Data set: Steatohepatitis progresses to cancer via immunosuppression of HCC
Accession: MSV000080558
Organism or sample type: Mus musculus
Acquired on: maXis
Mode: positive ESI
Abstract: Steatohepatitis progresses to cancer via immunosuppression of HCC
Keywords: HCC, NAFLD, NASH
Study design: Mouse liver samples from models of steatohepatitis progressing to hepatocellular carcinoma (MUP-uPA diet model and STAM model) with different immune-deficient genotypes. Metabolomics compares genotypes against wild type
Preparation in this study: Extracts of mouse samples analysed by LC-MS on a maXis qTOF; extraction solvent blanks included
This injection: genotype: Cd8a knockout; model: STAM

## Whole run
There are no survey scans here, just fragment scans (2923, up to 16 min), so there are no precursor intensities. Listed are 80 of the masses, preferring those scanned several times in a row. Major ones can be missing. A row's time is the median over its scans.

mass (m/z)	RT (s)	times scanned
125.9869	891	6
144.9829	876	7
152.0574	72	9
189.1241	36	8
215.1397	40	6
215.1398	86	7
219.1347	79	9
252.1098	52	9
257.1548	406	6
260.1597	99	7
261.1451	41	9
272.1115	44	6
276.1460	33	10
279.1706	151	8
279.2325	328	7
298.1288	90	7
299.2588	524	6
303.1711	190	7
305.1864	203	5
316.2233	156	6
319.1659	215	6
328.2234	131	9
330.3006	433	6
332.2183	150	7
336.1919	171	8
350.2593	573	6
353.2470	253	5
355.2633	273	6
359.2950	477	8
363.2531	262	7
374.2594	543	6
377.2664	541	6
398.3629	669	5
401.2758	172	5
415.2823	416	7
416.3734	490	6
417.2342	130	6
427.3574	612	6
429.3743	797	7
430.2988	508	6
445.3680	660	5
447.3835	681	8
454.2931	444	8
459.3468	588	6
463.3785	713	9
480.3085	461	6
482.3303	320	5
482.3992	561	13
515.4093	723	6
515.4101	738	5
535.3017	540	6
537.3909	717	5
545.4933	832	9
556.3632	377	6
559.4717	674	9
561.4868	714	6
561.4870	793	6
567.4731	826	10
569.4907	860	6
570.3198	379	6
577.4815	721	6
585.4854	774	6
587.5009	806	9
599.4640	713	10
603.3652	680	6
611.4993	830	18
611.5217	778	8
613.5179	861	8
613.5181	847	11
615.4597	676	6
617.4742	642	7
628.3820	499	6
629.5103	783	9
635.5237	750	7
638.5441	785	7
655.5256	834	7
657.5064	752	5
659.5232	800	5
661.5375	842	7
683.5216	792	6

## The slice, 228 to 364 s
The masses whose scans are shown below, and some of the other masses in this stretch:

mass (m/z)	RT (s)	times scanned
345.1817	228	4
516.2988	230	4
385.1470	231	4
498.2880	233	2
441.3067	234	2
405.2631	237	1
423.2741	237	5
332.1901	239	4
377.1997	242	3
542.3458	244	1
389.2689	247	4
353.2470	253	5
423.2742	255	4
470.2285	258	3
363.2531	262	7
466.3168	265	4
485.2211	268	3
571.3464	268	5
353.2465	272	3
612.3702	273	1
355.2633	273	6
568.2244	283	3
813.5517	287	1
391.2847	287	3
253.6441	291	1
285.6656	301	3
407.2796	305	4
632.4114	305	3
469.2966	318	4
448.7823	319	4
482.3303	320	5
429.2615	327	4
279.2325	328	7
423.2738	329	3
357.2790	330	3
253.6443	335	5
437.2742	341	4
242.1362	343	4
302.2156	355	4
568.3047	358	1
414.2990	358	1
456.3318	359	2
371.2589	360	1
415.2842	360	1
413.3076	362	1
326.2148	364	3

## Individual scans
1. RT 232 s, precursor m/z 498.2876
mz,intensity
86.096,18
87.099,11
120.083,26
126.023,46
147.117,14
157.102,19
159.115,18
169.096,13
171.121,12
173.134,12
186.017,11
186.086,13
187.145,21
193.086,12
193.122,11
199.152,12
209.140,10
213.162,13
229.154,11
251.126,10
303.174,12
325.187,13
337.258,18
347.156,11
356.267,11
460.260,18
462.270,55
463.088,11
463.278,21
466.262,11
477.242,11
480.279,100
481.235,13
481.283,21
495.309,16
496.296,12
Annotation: Composition C26H44NO6S+; not identified further.

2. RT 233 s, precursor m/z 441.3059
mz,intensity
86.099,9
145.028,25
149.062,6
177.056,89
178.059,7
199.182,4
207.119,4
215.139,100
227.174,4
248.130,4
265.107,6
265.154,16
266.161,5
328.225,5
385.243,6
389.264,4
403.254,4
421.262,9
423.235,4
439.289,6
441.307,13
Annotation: C22H41N4O5+; most likely C22H40N4O5 as [M+H]+. No structure assigned. (p = 0.86). Class: Polypeptides. This scan alone may not settle the call.
Fragment ions: 145.028 C9H5O2+; 215.139 C10H19N2O3+; 265.154 C14H21N2O3+ (C8H20N2O2 lost); 385.243 C18H33N4O5+ (C4H8 lost); 441.307 precursor

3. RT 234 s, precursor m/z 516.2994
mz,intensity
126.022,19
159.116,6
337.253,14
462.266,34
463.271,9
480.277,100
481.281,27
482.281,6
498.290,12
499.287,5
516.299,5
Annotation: C26H45NO7S, seen as [M+H]+. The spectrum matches taurohyocholic acid, CC(CCC(=O)NCCS(=O)(=O)O)C1CCC2C3C(O)C(O)C4CC(O)CCC4(C)C3CCC12C (MSI level 2). Class: Lipids and lipid-like molecules / Steroids and steroid derivatives.
Fragment ions: 126.022 C2H8NO3S+; 337.253 C24H33O+; 462.266 C26H40NO4S+ (3 H2O lost); 480.277 C26H42NO5S+ (2 H2O lost); 498.290 C26H44NO6S+ (H2O lost); 516.299 precursor

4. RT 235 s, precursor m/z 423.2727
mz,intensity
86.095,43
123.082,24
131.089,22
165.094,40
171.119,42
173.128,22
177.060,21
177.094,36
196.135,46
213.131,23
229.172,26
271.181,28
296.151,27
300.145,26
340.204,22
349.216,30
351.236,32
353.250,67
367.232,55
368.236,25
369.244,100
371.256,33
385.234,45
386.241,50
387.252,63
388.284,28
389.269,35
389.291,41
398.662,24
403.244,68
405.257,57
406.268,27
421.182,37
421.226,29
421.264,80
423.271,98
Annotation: Mass differences fit 2 H2O to 387.252. By mass alone: 173.128 C8H17N2O2+.

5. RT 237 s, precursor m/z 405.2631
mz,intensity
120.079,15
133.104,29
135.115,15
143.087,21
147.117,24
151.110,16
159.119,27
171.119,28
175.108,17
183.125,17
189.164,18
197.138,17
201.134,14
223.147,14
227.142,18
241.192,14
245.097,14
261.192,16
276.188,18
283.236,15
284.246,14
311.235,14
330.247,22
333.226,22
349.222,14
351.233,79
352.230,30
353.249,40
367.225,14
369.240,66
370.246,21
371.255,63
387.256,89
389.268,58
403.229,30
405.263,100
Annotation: C24H37O5+; most likely C24H36O5 as [M+H]+. No structure assigned.

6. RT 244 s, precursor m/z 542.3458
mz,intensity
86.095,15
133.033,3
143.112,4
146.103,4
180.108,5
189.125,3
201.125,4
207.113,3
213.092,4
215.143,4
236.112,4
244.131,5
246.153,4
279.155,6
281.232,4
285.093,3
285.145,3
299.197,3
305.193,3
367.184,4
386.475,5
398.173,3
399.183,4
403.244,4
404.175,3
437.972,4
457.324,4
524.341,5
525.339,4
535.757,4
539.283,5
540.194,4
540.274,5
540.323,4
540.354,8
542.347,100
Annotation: Best ion formula, uncertain: C30H49NNaO6+. This ion alone may not settle the call.

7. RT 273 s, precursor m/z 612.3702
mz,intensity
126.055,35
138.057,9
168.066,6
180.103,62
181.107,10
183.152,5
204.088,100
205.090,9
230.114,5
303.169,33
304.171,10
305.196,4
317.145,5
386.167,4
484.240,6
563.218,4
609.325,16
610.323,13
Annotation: By mass alone: 168.066 C8H10NO3+, 126.055 C6H8NO2+.

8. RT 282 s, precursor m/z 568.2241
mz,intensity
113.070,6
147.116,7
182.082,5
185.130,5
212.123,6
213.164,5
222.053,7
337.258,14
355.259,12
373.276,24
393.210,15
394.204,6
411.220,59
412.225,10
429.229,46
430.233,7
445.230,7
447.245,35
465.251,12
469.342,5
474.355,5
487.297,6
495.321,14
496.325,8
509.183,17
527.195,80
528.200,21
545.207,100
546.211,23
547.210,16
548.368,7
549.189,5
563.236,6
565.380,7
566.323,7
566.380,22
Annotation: By mass alone: 147.116 C11H15+, 113.070 C5H9N2O+.

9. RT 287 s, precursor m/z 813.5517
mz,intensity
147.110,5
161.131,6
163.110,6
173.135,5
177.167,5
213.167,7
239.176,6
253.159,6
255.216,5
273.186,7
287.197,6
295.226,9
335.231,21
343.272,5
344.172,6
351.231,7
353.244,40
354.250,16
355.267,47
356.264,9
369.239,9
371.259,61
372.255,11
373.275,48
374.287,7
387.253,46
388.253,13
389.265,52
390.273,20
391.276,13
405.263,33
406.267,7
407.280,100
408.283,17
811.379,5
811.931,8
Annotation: Composition C48H77O10+; not identified further. This ion alone may not settle the call. (p = 0.91).
Fragment ions: 253.159 C18H21O+; 295.226 C18H31O3+; 351.231 C24H31O2+; 371.259 C24H35O3+; 373.275 C24H37O3+; 387.253 C24H35O4+; 405.263 C24H37O5+; 407.280 C24H39O5+

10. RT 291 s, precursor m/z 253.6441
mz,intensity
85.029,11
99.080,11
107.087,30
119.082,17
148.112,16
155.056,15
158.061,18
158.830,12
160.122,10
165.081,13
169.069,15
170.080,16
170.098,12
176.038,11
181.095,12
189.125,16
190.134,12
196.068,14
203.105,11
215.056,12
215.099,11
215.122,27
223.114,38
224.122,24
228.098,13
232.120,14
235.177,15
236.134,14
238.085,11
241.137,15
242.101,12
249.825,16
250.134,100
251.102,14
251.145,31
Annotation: Unknown.

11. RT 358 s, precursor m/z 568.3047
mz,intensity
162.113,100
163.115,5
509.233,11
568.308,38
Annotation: Formula candidates: C28H46N3O7S+, score 0.09. By mass alone: 162.113 C7H16NO3+.

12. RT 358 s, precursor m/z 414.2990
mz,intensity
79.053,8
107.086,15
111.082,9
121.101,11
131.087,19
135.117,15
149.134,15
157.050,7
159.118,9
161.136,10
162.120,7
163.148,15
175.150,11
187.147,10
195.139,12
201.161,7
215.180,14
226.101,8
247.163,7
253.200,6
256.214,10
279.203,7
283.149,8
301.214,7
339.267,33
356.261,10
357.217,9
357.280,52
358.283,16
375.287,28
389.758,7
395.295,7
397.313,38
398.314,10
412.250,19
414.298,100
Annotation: Mass differences fit C2H5NO2 to 339.267. By mass alone: 163.148 C12H19+, 135.117 C10H15+, 121.101 C9H13+.

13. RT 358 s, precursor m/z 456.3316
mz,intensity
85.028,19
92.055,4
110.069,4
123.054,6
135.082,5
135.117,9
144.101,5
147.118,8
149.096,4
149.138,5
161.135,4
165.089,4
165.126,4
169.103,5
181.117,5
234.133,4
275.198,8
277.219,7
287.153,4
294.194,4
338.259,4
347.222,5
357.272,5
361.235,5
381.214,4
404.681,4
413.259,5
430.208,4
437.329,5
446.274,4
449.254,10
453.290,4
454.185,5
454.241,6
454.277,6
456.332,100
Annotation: CAR 18:2;O2, C25H45NO6, [M+H]+; acylcarnitine by its class-specific fragments. Only the carbons, unsaturation and extra oxygens of the chain are known.
Fragment ions: 85.028 C4H5O2+; 135.117 C10H15+; 144.101 C7H14NO2+; 149.096 C10H13O+; 165.126 C11H17O+; 234.133 C10H20NO5+; 338.259 C24H34O+•; 456.332 precursor

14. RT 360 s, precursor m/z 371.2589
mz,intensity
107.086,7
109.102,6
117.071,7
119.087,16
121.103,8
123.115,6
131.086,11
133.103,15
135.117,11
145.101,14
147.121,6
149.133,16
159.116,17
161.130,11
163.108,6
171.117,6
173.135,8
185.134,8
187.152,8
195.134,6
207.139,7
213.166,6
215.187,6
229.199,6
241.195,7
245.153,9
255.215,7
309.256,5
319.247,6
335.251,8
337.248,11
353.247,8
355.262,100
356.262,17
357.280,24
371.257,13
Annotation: Best ion formula, uncertain: C24H35O3+. This scan alone may not settle the call.

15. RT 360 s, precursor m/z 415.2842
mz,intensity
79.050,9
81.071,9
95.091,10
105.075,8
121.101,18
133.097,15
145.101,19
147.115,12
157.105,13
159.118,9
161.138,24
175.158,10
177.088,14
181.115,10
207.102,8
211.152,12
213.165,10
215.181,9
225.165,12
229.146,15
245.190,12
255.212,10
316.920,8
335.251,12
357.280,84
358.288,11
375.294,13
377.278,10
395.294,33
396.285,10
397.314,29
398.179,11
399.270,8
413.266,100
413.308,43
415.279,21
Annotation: Composition C26H39O4+; not identified further.

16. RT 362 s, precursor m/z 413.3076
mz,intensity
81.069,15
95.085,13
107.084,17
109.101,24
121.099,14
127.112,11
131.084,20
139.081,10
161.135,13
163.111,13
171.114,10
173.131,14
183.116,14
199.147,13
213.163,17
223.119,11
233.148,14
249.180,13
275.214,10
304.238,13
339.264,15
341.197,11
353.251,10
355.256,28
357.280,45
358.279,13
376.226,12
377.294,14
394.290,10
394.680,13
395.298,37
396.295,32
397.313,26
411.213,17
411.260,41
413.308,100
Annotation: Mass differences fit H2O to 395.298. By mass alone: 127.112 C8H15O+, 109.101 C8H13+, 95.085 C7H11+, 81.069 C6H9+.

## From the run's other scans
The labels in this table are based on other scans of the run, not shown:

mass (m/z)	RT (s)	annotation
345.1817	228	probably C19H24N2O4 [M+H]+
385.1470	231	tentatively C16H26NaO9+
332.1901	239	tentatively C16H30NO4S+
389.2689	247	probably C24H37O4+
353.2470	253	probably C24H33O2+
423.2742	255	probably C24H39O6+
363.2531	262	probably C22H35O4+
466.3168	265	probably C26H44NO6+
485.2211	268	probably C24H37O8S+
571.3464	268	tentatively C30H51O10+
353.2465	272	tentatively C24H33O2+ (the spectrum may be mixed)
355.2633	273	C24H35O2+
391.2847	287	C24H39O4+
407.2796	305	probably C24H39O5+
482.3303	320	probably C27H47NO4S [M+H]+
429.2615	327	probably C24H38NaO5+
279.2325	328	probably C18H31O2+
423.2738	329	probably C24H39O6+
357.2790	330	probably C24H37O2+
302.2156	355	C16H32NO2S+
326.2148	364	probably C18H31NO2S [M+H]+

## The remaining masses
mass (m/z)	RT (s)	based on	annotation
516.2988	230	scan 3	putatively taurohyocholic acid, C26H45NO7S [M+H]+
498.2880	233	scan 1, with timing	probably [M+H-H2O]+ of the molecule that gives 516.2988 (putatively taurohyocholic acid)
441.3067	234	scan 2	probably C22H40N4O5 [M+H]+
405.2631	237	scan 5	probably C24H36O5 [M+H]+
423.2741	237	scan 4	unlabelled
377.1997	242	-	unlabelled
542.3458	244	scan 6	tentatively C30H49NNaO6+
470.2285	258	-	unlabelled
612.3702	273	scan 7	unlabelled
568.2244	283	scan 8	unlabelled
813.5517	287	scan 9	probably C48H77O10+
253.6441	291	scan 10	unlabelled
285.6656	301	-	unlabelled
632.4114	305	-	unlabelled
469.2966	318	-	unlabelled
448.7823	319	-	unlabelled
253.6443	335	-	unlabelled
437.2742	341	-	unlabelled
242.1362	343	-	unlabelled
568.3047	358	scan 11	unlabelled
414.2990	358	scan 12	unlabelled
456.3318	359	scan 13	CAR 18:2;O2, C25H45NO6 [M+H]+
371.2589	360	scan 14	tentatively C24H35O3+
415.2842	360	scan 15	probably C26H39O4+
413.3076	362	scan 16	unlabelled

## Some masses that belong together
- At 230 s, 2 masses probably come from one molecule, putatively taurohyocholic acid (C26H45NO7S): 516.2988 [M+H]+ and 498.2880 [M+H-H2O]+.